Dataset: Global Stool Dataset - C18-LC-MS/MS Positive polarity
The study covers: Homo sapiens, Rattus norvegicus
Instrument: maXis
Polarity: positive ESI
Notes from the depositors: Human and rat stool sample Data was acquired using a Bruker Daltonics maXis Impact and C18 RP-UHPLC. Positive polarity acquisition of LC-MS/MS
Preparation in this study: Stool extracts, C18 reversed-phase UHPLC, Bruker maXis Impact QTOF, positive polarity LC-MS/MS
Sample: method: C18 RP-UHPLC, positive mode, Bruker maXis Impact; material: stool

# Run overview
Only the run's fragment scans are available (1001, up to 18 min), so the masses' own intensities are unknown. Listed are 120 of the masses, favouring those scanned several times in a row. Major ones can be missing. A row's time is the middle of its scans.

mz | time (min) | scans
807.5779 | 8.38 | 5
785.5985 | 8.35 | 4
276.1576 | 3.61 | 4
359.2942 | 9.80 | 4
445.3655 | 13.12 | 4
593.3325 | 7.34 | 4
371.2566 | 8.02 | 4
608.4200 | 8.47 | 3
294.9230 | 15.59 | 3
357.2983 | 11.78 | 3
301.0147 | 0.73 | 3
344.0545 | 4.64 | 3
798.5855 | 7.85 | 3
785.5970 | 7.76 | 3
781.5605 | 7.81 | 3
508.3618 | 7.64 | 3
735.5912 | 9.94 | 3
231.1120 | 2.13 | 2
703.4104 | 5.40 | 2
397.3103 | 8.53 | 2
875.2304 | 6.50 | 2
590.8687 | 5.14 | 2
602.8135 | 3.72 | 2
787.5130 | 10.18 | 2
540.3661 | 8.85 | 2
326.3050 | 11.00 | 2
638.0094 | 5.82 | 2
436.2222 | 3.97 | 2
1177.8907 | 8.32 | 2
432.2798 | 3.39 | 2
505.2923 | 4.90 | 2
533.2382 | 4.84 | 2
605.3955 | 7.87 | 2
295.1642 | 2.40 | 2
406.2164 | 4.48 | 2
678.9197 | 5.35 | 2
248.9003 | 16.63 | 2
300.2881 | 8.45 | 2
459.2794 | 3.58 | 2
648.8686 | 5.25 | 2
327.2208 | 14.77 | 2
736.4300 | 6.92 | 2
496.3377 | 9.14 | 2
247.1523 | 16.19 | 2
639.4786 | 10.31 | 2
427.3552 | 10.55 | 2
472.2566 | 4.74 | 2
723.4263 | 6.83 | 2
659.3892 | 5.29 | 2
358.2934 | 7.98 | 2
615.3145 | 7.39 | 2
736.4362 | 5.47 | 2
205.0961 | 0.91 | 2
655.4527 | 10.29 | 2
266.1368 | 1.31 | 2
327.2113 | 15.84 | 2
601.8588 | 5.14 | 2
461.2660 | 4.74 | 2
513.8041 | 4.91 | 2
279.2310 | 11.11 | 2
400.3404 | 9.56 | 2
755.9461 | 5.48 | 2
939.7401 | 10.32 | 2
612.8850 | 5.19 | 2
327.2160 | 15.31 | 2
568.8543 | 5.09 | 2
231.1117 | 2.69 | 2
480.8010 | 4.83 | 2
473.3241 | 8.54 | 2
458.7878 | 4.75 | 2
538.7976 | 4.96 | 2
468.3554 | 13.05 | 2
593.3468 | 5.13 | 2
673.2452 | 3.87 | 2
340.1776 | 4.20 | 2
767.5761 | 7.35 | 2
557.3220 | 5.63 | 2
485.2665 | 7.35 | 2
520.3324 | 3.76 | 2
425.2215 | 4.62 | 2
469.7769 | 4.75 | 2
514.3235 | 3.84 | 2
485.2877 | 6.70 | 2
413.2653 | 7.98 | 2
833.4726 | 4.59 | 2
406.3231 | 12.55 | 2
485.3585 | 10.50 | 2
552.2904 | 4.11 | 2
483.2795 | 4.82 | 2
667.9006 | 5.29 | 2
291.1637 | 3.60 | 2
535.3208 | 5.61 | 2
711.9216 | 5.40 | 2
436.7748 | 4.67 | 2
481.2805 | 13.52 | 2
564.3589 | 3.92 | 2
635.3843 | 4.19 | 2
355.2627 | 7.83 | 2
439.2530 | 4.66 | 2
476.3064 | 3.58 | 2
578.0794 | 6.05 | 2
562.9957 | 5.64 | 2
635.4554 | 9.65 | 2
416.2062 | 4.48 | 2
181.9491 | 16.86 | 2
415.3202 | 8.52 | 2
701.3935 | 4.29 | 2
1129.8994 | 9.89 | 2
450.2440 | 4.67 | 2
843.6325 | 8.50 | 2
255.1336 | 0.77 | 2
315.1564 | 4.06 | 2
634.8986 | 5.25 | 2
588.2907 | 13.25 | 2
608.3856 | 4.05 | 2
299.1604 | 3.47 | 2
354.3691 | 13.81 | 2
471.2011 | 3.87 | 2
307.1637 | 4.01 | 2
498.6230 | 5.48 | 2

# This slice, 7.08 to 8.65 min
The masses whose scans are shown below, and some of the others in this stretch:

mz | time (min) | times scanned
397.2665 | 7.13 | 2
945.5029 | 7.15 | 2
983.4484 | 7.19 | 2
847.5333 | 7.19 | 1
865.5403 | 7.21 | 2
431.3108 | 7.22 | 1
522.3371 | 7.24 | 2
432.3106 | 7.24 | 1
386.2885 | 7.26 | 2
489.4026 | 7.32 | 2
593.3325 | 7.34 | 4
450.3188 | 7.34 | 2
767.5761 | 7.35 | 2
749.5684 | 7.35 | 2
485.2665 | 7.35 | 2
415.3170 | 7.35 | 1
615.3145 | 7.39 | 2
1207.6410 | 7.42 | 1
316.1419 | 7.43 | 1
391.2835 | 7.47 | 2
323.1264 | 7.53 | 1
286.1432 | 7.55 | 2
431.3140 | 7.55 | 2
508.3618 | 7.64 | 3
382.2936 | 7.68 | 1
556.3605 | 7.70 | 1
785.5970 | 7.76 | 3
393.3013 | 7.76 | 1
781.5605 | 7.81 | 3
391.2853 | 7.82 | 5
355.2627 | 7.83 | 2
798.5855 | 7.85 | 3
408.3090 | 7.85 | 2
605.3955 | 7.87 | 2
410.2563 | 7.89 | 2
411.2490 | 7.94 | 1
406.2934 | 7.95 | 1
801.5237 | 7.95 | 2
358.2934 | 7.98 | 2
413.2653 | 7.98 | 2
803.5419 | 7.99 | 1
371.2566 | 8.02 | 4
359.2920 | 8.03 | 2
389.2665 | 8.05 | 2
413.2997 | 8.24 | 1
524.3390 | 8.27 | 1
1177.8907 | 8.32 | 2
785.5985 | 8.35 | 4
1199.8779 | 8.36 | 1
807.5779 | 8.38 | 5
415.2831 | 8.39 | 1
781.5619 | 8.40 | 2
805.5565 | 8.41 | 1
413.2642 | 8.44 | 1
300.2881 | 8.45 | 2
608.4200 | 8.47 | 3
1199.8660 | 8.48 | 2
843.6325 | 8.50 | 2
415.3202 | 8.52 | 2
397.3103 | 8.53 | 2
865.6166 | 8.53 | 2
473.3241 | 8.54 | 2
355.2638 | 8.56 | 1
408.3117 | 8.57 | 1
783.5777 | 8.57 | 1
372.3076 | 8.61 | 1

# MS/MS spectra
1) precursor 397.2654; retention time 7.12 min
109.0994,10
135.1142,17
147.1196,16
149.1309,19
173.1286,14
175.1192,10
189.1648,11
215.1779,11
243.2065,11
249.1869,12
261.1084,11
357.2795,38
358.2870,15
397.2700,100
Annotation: Not annotated.

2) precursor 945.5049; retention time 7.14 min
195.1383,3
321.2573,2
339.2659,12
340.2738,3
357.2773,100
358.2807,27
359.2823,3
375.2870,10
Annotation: Composition C48H81O14S2+; not identified further.
Possible structures for C24H40O7S [2M+H]+ (probability): Ursodeoxycholic acid 3-sulfate, CC(CCC(=O)O)C1CCC2C3C(O)CC4CC(OS(=O)(=O)O)CCC4(C)C3CCC12C (0.13); CC(CCC(=O)O)C1CCC2C3CCC4CC(OS(=O)(=O)O)CCC4(C)C3CC(O)C12C (0.12); deoxycholic acid 12-sulfate, CC(CCC(=O)O)C1CCC2C3CCC4CC(O)CCC4(C)C3CC(OS(=O)(=O)O)C12C (0.06); Chenodeoxycholic acid sulfate, CC(CCC(=O)O)C1CCC2C3C(OS(=O)(=O)O)CC4CC(O)CCC4(C)C3CCC12C (0.04); other (0.65)
Peak formulas, by exact mass: 339.2659 = C24H35O+; 357.2773 = C24H37O2+; 375.2870 = C24H39O3+

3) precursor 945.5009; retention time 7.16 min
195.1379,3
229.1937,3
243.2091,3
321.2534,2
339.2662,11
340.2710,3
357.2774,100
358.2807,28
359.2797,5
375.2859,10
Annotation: Composition C48H81O14S2+; not identified further.
Possible structures for C24H40O7S [2M+H]+ (probability): Ursodeoxycholic acid 3-sulfate, CC(CCC(=O)O)C1CCC2C3C(O)CC4CC(OS(=O)(=O)O)CCC4(C)C3CCC12C (0.13); CC(CCC(=O)O)C1CCC2C3CCC4CC(OS(=O)(=O)O)CCC4(C)C3CC(O)C12C (0.12); deoxycholic acid 12-sulfate, CC(CCC(=O)O)C1CCC2C3CCC4CC(O)CCC4(C)C3CC(OS(=O)(=O)O)C12C (0.06); Chenodeoxycholic acid sulfate, CC(CCC(=O)O)C1CCC2C3C(OS(=O)(=O)O)CC4CC(O)CCC4(C)C3CCC12C (0.04); other (0.65)
Peak formulas, by exact mass: 339.2662 = C24H35O+; 375.2859 = C24H39O3+

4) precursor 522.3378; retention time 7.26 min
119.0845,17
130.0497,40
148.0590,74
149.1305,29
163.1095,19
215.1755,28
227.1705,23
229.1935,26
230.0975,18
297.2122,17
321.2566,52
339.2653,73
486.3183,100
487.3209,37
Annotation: Tentatively Glu-DCA, CC(CCC(=O)NC(CCC(=O)O)C(=O)O)C1CCC2C3CCC4CC(O)CCC4(C)C3CC(O)C12C or a related isomer (C29H47NO7, [M+H]+).
Possible structures for C29H47NO7 [M+H]+ (probability): Glu-DCA, CC(CCC(=O)NC(CCC(=O)O)C(=O)O)C1CCC2C3CCC4CC(O)CCC4(C)C3CC(O)C12C (0.10); Glutamate conjugated chenodeoxycholic acid, CC(CCC(=O)NC(CCC(=O)O)C(=O)O)C1CCC2C3C(O)CC4CC(O)CCC4(C)C3CCC12C (0.03); other (0.87)
Peak formulas, by exact mass: 119.0845 = C9H11+; 130.0497 = C5H8NO3+; 148.0590 = C5H10NO4+; 149.1305 = C11H17+; 229.1935 = C17H25+; 230.0975 = C17H12N+; 339.2653 = C24H35O+; 486.3183 = C29H44NO5+ loss of 2 H2O

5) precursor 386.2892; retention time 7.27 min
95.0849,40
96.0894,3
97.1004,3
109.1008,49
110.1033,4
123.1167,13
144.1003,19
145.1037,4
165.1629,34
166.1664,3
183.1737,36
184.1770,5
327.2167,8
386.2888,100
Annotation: C21H40NO5+; most likely C21H39NO5 as [M+H]+. No structure assigned.
Peak formulas, by exact mass: 95.0849 = C7H11+; 97.1004 = C7H13+; 109.1008 = C8H13+; 123.1167 = C9H15+; 144.1003 = C7H14NO2+; 165.1629 = C12H21+; 183.1737 = C12H23O+; 327.2167 = C18H31O5+ loss of C3H9N; 386.2888 = C21H40NO5+ precursor

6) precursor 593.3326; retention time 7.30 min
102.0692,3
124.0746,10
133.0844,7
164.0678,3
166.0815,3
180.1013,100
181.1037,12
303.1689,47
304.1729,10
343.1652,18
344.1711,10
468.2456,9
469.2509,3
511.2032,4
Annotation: [M+H]+ of C33H44N4O6; best candidate, uncertain: Urobilinogen, CCC1=C(C)C(Cc2[nH]c(Cc3[nH]c(CC4NC(=O)C(C)=C4CC)c(C)c3CCC(=O)O)c(CCC(=O)O)c2C)NC1=O. Class: Tetrapyrroles and derivatives.
Possible structures for C33H44N4O6 [M+H]+ (probability): Urobilinogen, CCC1=C(C)C(Cc2[nH]c(Cc3[nH]c(CC4NC(=O)C(C)=C4CC)c(C)c3CCC(=O)O)c(CCC(=O)O)c2C)NC1=O (0.67); CCC1=C(C)C(Cc2[nH]c(Cc3[nH]c(CC4NC(=O)C(CC)=C4C)c(C)c3CCC(=O)O)c(CCC(=O)O)c2C)NC1=O (0.06); other (0.27)
Peak formulas, by exact mass: 124.0746 = C7H10NO+; 180.1013 = C10H14NO2+; 303.1689 = C17H23N2O3+; 468.2456 = C26H34N3O5+

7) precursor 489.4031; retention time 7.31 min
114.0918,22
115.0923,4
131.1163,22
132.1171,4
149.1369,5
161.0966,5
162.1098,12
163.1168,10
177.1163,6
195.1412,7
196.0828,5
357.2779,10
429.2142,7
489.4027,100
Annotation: Ion formula probably C30H53N2O3+.

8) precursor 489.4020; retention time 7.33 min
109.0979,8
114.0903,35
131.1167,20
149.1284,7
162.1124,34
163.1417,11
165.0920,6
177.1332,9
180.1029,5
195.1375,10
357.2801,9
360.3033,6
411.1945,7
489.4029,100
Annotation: Tentative formulas, best first: C30H53N2O3+, score 0.20.

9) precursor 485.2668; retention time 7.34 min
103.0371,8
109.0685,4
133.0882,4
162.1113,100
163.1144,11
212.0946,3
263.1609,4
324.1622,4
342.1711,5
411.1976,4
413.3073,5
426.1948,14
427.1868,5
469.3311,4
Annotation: Mass differences fit C3H9N to 426.1948. Small ions: 103.0371 C4H7O3+.

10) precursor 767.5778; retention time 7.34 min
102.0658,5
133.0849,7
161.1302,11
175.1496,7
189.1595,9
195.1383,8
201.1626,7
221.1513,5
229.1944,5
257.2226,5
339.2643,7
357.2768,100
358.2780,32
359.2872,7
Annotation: C48H79O7+; most likely C48H78O7 as [M+H]+. No structure assigned. Class: Steroids and steroid derivatives. A better scan would help confirm this.
Peak formulas, by exact mass: 195.1383 = C12H19O2+; 201.1626 = C15H21+; 221.1513 = C14H21O2+; 229.1944 = C17H25+; 339.2643 = C24H35O+; 357.2768 = C24H37O2+

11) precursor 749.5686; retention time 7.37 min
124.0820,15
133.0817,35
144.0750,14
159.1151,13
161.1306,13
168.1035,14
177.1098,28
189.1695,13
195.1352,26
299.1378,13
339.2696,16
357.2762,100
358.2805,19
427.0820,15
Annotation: Elutes with scan 10, and together they fit one molecule, C48H78O7, as [M+H]+ there and [M+H-H2O]+ here. So this ion is probably C48H77O6+.

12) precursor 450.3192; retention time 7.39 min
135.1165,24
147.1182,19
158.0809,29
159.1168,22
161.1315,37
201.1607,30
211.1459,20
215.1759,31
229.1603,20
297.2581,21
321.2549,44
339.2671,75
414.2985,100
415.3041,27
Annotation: Neutral formula C26H43NO5 ([M+H]+); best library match glycodeoxycholic acid, SMILES N(CC(=O)O)C(=O)CCC(C)C1CCC2C3CCC4CC(O)CCC4(C)C3CC(O)C12C.
Peak formulas, by exact mass: 135.1165 = C10H15+; 158.0809 = C7H12NO3+; 159.1168 = C12H15+; 161.1315 = C12H17+; 211.1459 = C16H19+; 297.2581 = C22H33+; 321.2549 = C24H33+; 339.2671 = C24H35O+; 414.2985 = C26H40NO3+ loss of 2 H2O

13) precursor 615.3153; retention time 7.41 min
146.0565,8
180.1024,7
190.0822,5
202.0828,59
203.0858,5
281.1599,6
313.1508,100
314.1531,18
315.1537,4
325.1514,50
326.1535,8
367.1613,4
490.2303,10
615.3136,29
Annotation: Appears at about the same time as scan 6, and together they fit one molecule, C33H44N4O6, as [M+H]+ there and [M+Na]+ here. [M+Na]+ of C33H44N4O6, probably Urobilinogen, CCC1=C(C)C(Cc2[nH]c(Cc3[nH]c(CC4NC(=O)C(C)=C4CC)c(C)c3CCC(=O)O)c(CCC(=O)O)c2C)NC1=O.
Possible structures for C33H44N4O6 [M+Na]+ (probability): Urobilinogen, CCC1=C(C)C(Cc2[nH]c(Cc3[nH]c(CC4NC(=O)C(C)=C4CC)c(C)c3CCC(=O)O)c(CCC(=O)O)c2C)NC1=O (0.71); CCC1=C(C)C(Cc2[nH]c(Cc3[nH]c(CC4NC(=O)C(CC)=C4C)c(C)c3CCC(=O)O)c(CCC(=O)O)c2C)NC1=O (0.08); other (0.21)
Peak formulas, by exact mass: 180.1024 = C10H14NO2+; 615.3136 = C33H44N4NaO6+ precursor

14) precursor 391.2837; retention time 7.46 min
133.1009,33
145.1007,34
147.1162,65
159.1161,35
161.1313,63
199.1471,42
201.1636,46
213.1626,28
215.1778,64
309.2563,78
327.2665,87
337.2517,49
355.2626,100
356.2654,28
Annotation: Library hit: 12-Ketolithocholic acid; C24H38O4; [M+H]+; C1C(O)CCC2(C)C1CCC1C2CC(=O)C2(C)C(C(C)CCC(=O)O)CCC12.
Peak formulas, by exact mass: 133.1009 = C10H13+; 145.1007 = C11H13+; 147.1162 = C11H15+; 159.1161 = C12H15+; 161.1313 = C12H17+; 199.1471 = C15H19+; 201.1636 = C15H21+; 213.1626 = C16H21+; 215.1778 = C16H23+; 309.2563 = C23H33+; 327.2665 = C23H35O+ loss of CH2O2 + H2O; 337.2517 = C24H33O+ loss of 3 H2O; 355.2626 = C24H35O2+ loss of 2 H2O

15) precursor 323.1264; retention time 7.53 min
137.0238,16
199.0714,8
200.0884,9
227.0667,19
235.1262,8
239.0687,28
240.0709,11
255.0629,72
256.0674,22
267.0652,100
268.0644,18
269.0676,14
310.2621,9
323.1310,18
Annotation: Tentatively neobavaisoflavone, CC(C)=CCc1cc(-c2coc3cc(O)ccc3c2=O)ccc1O or a related isomer (C20H18O4, [M+H]+).
Possible structures for C20H18O4 [M+H]+ (probability): neobavaisoflavone, CC(C)=CCc1cc(-c2coc3cc(O)ccc3c2=O)ccc1O (0.24); other (0.76)
Peak formulas, by exact mass: 137.0238 = C7H5O3+; 239.0687 = C15H11O3+ loss of C5H8O; 255.0629 = C15H11O4+ loss of C5H8; 267.0652 = C16H11O4+ loss of C4H8

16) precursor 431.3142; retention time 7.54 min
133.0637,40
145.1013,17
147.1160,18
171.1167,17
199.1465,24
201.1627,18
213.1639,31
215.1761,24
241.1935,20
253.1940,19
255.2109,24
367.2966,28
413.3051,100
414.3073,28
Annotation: Composition C27H43O4+; not identified further. Class: Steroids and steroid derivatives.
Peak formulas, by exact mass: 133.0637 = C9H9O+; 145.1013 = C11H13+; 147.1160 = C11H15+; 171.1167 = C13H15+; 199.1465 = C15H19+; 201.1627 = C15H21+; 213.1639 = C16H21+; 241.1935 = C18H25+; 253.1940 = C19H25+; 255.2109 = C19H27+; 367.2966 = C26H39O+ loss of CH2O2 + H2O; 413.3051 = C27H41O3+ loss of H2O

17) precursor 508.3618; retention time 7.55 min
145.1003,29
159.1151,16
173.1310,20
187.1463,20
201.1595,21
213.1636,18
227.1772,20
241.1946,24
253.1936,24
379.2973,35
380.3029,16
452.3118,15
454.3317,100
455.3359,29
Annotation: C29H50NO6+; most likely C29H49NO6 as [M+H]+. No structure assigned. Class: Steroids and steroid derivatives.
Possible structures for C29H49NO6 [M+H]+ (probability): CC(CCCC(C)C1CCC2C3C(O)CC4CC(O)CCC4(C)C3CC(O)C12C)C(=O)NCC(=O)O (in silico) (0.16); other (0.84)
Peak formulas, by exact mass: 145.1003 = C11H13+; 159.1151 = C12H15+; 173.1310 = C13H17+; 187.1463 = C14H19+; 213.1636 = C16H21+; 227.1772 = C17H23+; 241.1946 = C18H25+; 253.1936 = C19H25+; 379.2973 = C27H39O+; 454.3317 = C29H44NO3+ loss of 3 H2O

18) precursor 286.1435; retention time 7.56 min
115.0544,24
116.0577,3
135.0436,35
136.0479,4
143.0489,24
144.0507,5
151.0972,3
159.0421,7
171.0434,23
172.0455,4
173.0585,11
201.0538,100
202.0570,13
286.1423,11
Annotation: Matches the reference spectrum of Piperine. Formula C17H19NO3, ion [M+H]+, structure C1Oc2ccc(C=CC=CC(=O)N3CCCCC3)cc2O1.
Peak formulas, by exact mass: 115.0544 = C9H7+; 135.0436 = C8H7O2+; 143.0489 = C10H7O+; 159.0421 = C10H7O2+; 171.0434 = C11H7O2+; 173.0585 = C11H9O2+; 201.0538 = C12H9O3+ loss of C5H11N; 286.1423 = C17H20NO3+ precursor

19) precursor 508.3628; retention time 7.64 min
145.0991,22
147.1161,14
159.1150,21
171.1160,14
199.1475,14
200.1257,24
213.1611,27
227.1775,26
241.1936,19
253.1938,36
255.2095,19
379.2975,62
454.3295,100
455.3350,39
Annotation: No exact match. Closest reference: Anhydroscymnol, CC(CCC1OCC1CO)C1CCC2C3C(O)CC4CC(O)CCC4(C)C3CC(O)C12C ([M+H]+ 451.3418), shifted by +57.0215 (+C2H3NO). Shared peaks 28, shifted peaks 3. Formula C29H49NO6, [M+H]+. The scaffold is a hypothesis.
Peak formulas, by exact mass: 145.0991 = C11H13+; 147.1161 = C11H15+; 159.1150 = C12H15+; 171.1160 = C13H15+; 199.1475 = C15H19+; 213.1611 = C16H21+; 227.1775 = C17H23+; 253.1938 = C19H25+; 255.2095 = C19H27+; 379.2975 = C27H39O+; 454.3295 = C29H44NO3+ loss of 3 H2O

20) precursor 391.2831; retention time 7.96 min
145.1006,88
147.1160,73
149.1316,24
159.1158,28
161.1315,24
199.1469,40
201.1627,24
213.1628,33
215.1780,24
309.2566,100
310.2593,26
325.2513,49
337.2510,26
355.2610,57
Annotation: Level 3: C24H38O4 | [M+H]+ | 12-Ketolithocholic acid or isomer | CC(CCC(=O)O)C1CCC2C3CCC4CC(O)CCC4(C)C3CC(=O)C12C.
Peak formulas, by exact mass: 145.1006 = C11H13+; 147.1160 = C11H15+; 149.1316 = C11H17+; 159.1158 = C12H15+; 161.1315 = C12H17+; 199.1469 = C15H19+; 201.1627 = C15H21+; 213.1628 = C16H21+; 215.1780 = C16H23+; 309.2566 = C23H33+; 337.2510 = C24H33O+ loss of 3 H2O; 355.2610 = C24H35O2+ loss of 2 H2O

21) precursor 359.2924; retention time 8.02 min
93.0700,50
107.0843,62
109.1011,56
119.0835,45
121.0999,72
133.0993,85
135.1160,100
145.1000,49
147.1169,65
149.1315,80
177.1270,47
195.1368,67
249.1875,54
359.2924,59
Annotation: Composition C24H39O2+; not identified further.
Peak formulas, by exact mass: 93.0700 = C7H9+; 107.0843 = C8H11+; 109.1011 = C8H13+; 121.0999 = C9H13+; 133.0993 = C10H13+; 135.1160 = C10H15+; 145.1000 = C11H13+; 147.1169 = C11H15+; 149.1315 = C11H17+; 177.1270 = C12H17O+; 195.1368 = C12H19O2+; 359.2924 = C24H39O2+ precursor

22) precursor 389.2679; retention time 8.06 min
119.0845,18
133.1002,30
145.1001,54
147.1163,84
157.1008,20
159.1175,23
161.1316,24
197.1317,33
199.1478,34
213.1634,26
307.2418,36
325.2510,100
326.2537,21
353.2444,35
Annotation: Composition C24H37O4+; not identified further.
Peak formulas, by exact mass: 119.0845 = C9H11+; 133.1002 = C10H13+; 145.1001 = C11H13+; 147.1163 = C11H15+; 157.1008 = C12H13+; 159.1175 = C12H15+; 161.1316 = C12H17+; 197.1317 = C15H17+; 199.1478 = C15H19+; 213.1634 = C16H21+; 307.2418 = C23H31+; 325.2510 = C23H33O+ loss of CH2O2 + H2O; 353.2444 = C24H33O2+ loss of 2 H2O

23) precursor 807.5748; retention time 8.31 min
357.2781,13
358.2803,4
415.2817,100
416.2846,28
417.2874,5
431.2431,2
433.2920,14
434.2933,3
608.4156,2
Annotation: Composition C48H80NaO8+; not identified further. Class: Steroids and steroid derivatives.

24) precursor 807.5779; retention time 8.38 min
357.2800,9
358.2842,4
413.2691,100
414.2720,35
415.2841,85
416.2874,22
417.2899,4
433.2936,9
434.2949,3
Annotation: Composition C48H80NaO8+; not identified further.
Peak formulas, by exact mass: 357.2800 = C24H37O2+; 413.2691 = C26H37O4+

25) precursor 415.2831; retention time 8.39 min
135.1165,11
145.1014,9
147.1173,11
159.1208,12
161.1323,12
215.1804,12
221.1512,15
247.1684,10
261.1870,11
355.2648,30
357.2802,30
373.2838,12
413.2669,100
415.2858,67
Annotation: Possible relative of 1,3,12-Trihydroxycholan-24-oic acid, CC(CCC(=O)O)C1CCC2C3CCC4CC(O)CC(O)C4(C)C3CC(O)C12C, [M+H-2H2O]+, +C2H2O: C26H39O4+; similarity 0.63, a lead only. Tentative formulas, best first: C26H39O4+, score 0.65. Under C26H39O4+: assigned ions: 357.2802 C24H37O2+, 355.2648 C24H35O2+, 247.1684 C16H23O2+, 221.1512 C14H21O2+, 215.1804 C16H23+, 161.1323 C12H17+, 147.1173 C11H15+, 145.1014 C11H13+, 135.1165 C10H15+.

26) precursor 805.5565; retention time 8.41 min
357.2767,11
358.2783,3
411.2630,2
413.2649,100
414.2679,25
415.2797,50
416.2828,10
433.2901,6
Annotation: C48H78NaO8+; most likely C48H78O8 as [M+Na]+. No structure assigned. This ion alone may not settle the call.

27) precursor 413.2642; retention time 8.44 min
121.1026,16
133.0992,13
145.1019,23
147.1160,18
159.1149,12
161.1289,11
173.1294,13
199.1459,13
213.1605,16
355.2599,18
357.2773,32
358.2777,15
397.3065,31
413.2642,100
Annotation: C24H38NaO4+; most likely C24H38O4 as [M+Na]+. No structure assigned. Class: Steroids and steroid derivatives.
Possible structures for C24H38O4 [M+Na]+ (probability): Apocholic acid, CC(CCC(=O)O)C1CCC2=C3CCC4CC(O)CCC4(C)C3CC(O)C21C (0.29); 7alpha,12alpha-Dihydroxy-5beta-chol-2-en-24-oic Acid, CC(CCC(=O)O)C1CCC2C3C(O)CC4CC=CCC4(C)C3CC(O)C12C (0.05); other (0.66)
Peak formulas, by exact mass: 145.1019 = C11H13+; 147.1160 = C11H15+; 413.2642 = C24H38NaO4+ precursor

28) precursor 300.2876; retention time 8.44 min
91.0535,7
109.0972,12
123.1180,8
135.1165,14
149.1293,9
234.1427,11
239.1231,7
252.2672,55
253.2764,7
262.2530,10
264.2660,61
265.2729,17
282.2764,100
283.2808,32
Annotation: C18H37NO2, [M+H]+: SPB 18:1;O2 or an isomer (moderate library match).
Peak formulas, by exact mass: 135.1165 = C10H15+; 252.2672 = C17H34N+ loss of CH4O2; 264.2660 = C18H34N+ loss of 2 H2O; 282.2764 = C18H36NO+ loss of H2O

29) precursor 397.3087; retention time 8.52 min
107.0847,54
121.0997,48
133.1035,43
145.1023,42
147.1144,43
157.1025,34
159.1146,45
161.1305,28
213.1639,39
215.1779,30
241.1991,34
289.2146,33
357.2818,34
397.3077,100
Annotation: Composition C27H41O2+; not identified further.

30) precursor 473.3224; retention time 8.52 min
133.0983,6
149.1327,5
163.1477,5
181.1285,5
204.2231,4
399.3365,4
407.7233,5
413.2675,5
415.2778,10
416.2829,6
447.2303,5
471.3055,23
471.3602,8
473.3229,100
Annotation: Ion formula probably C29H45O5+. A better scan would help confirm this.

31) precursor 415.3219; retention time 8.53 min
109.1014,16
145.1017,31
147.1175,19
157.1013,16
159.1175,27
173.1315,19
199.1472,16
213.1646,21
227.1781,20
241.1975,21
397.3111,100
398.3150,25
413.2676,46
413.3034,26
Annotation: Composition C27H43O3+; not identified further.
Peak formulas, by exact mass: 109.1014 = C8H13+; 145.1017 = C11H13+; 147.1175 = C11H15+; 157.1013 = C12H13+; 159.1175 = C12H15+; 173.1315 = C13H17+; 199.1472 = C15H19+; 213.1646 = C16H21+; 227.1781 = C17H23+; 397.3111 = C27H41O2+ loss of H2O

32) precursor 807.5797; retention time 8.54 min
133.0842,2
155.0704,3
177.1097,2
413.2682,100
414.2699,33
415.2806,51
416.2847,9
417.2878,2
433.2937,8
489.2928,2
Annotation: Composition C48H80NaO8+; not identified further.

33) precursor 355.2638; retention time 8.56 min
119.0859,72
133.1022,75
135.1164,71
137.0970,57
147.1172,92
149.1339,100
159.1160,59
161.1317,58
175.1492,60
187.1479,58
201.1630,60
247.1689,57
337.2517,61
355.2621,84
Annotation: Ion formula probably C24H35O2+. Class: Steroids and steroid derivatives. Possibly formed in the source.
Peak formulas, by exact mass: 119.0859 = C9H11+; 135.1164 = C10H15+; 137.0970 = C9H13O+; 147.1172 = C11H15+; 159.1160 = C12H15+; 161.1317 = C12H17+; 187.1479 = C14H19+; 201.1630 = C15H21+; 247.1689 = C16H23O2+; 337.2517 = C24H33O+ loss of H2O; 355.2621 = C24H35O2+ precursor

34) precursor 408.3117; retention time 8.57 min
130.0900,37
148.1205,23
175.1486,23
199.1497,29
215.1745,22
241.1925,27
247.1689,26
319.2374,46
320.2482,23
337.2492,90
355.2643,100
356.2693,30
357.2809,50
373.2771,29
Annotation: Ion formula probably C24H42NO4+.

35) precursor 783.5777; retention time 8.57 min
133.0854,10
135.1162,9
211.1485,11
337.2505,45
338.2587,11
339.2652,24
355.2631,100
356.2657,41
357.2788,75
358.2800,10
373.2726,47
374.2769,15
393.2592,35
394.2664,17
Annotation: Ion formula probably C48H79O8+.
Possible structures for C48H78O8 [M+H]+ (probability): CC(CCC(=O)O)C1CCC2C3C(O)CC4CC(OC(=O)CCC(C)C5CCC6C7C(O)CC8CC(O)CCC8(C)C7CC(O)C56C)CCC4(C)C3CCC12C (0.33); CC(CCC(=O)OC1CCC2(C)C(C1)CC(O)C1C2CC(O)C2(C)C(C(C)CCC(=O)O)CCC12)C1CCC2C3CCC4CC(O)CCC4(C)C3CC(O)C12C (0.10); CC(CCC(=O)OC1CCC2(C)C(C1)CC(O)C1C2CC(O)C2(C)C(C(C)CCC(=O)O)CCC12)C1CCC2C3C(O)CC4CC(O)CCC4(C)C3CCC12C (0.09); other (0.48)
Peak formulas, by exact mass: 135.1162 = C10H15+; 211.1485 = C16H19+; 337.2505 = C24H33O+; 339.2652 = C24H35O+; 355.2631 = C24H35O2+; 357.2788 = C24H37O2+; 373.2726 = C24H37O3+

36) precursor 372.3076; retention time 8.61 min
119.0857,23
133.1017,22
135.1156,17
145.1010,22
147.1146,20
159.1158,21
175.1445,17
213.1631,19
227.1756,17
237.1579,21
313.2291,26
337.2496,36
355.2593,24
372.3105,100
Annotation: Composition C21H42NO4+; not identified further. A better scan would help confirm this. Some main peaks are unassigned, so the spectrum may be mixed.

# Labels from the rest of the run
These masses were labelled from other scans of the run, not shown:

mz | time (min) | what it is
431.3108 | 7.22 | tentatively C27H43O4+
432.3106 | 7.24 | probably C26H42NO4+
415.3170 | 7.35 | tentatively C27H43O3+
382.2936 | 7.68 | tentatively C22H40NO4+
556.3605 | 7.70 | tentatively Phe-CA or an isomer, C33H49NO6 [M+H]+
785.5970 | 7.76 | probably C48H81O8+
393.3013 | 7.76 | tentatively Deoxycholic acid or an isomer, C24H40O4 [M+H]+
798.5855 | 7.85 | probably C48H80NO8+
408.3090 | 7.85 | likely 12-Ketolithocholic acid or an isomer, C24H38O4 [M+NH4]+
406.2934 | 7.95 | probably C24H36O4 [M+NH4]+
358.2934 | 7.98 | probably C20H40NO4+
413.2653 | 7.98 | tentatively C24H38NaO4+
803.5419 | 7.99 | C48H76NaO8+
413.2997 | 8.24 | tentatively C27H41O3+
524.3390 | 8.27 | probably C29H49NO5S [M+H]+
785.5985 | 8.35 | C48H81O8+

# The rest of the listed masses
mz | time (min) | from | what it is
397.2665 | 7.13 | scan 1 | unlabelled
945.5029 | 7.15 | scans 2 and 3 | C48H81O14S2+
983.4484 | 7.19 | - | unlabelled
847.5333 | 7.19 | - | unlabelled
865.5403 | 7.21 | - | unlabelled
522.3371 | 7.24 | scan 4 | tentatively Glu-DCA or an isomer, C29H47NO7 [M+H]+
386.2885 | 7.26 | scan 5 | probably C21H39NO5 [M+H]+
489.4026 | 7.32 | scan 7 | tentatively C30H53N2O3+
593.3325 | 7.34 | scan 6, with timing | probably [M+H]+ of the molecule that gives 615.3145 (likely Urobilinogen)
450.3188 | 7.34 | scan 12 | putatively glycodeoxycholic acid, C26H43NO5 [M+H]+
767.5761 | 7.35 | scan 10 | probably C48H78O7 [M+H]+
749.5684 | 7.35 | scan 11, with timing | probably [M+H-H2O]+ of the molecule that gives 767.5761 (C48H78O7)
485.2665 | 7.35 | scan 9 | unlabelled
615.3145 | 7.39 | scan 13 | likely Urobilinogen, C33H44N4O6 [M+Na]+
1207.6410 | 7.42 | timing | probably [2M+Na]+ of the molecule that gives 615.3145 (likely Urobilinogen)
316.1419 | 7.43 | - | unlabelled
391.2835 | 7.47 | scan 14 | putatively 12-Ketolithocholic acid, C24H38O4 [M+H]+
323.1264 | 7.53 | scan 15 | tentatively neobavaisoflavone or an isomer, C20H18O4 [M+H]+
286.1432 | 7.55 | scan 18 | putatively Piperine, C17H19NO3 [M+H]+
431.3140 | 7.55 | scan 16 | C27H43O4+
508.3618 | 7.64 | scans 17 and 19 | probably C29H49NO6 [M+H]+
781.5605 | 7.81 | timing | probably [2M+H]+ of the molecule that gives 408.3090 (likely 12-Ketolithocholic acid or an isomer)
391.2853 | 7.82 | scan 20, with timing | probably [M+H]+ of the molecule that gives 408.3090 (likely 12-Ketolithocholic acid or an isomer)
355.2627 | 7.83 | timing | probably [M+H-2H2O]+ of the molecule that gives 408.3090 (likely 12-Ketolithocholic acid or an isomer)
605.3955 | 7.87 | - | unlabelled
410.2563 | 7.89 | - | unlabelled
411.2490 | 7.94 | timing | probably [M+Na]+ of the molecule that gives 406.2934 (C24H36O4)
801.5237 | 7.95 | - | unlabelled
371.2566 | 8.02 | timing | probably [M+H-H2O]+ of the molecule that gives 406.2934 (C24H36O4)
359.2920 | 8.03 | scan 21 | C24H39O2+
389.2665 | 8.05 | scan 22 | C24H37O4+
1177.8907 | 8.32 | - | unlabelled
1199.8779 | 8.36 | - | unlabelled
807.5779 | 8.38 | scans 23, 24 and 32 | C48H80NaO8+
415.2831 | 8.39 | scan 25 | unlabelled
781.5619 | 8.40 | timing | probably [2M+H]+ of the molecule that gives 413.2642 (C24H38O4)
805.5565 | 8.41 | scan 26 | probably C48H78O8 [M+Na]+
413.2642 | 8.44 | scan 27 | probably C24H38O4 [M+Na]+
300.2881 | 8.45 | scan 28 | tentatively SPB 18:1;O2 or an isomer, C18H37NO2 [M+H]+
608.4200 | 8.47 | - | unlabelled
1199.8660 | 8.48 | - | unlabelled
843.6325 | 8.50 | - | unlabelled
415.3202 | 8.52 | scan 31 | C27H43O3+
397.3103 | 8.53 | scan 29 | probably C27H41O2+
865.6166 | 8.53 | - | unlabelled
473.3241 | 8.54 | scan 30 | tentatively C29H45O5+
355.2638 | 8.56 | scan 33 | tentatively C24H35O2+
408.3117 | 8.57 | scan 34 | tentatively C24H42NO4+
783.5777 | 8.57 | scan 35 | tentatively C48H79O8+
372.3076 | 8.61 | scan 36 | probably C21H42NO4+ (the spectrum may be mixed)

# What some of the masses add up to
- At 7.35 min, 2 masses probably come from one molecule, C48H78O7: 767.5761 [M+H]+ and 749.5684 [M+H-H2O]+.
- At 7.39 min, 3 masses probably come from one molecule, likely Urobilinogen (C33H44N4O6): 615.3145 [M+Na]+, 593.3325 [M+H]+ and 1207.6410 [2M+Na]+.
- At 7.85 min, 4 masses probably come from one molecule, likely 12-Ketolithocholic acid or an isomer (C24H38O4): 408.3090 [M+NH4]+, 391.2853 [M+H]+, 355.2627 [M+H-2H2O]+ and 781.5605 [2M+H]+.
- At 7.95 min, 3 masses probably come from one molecule, C24H36O4: 406.2934 [M+NH4]+, 411.2490 [M+Na]+ and 371.2566 [M+H-H2O]+.
- At 8.44 min, 2 masses probably come from one molecule, C24H38O4: 413.2642 [M+Na]+ and 781.5619 [2M+H]+.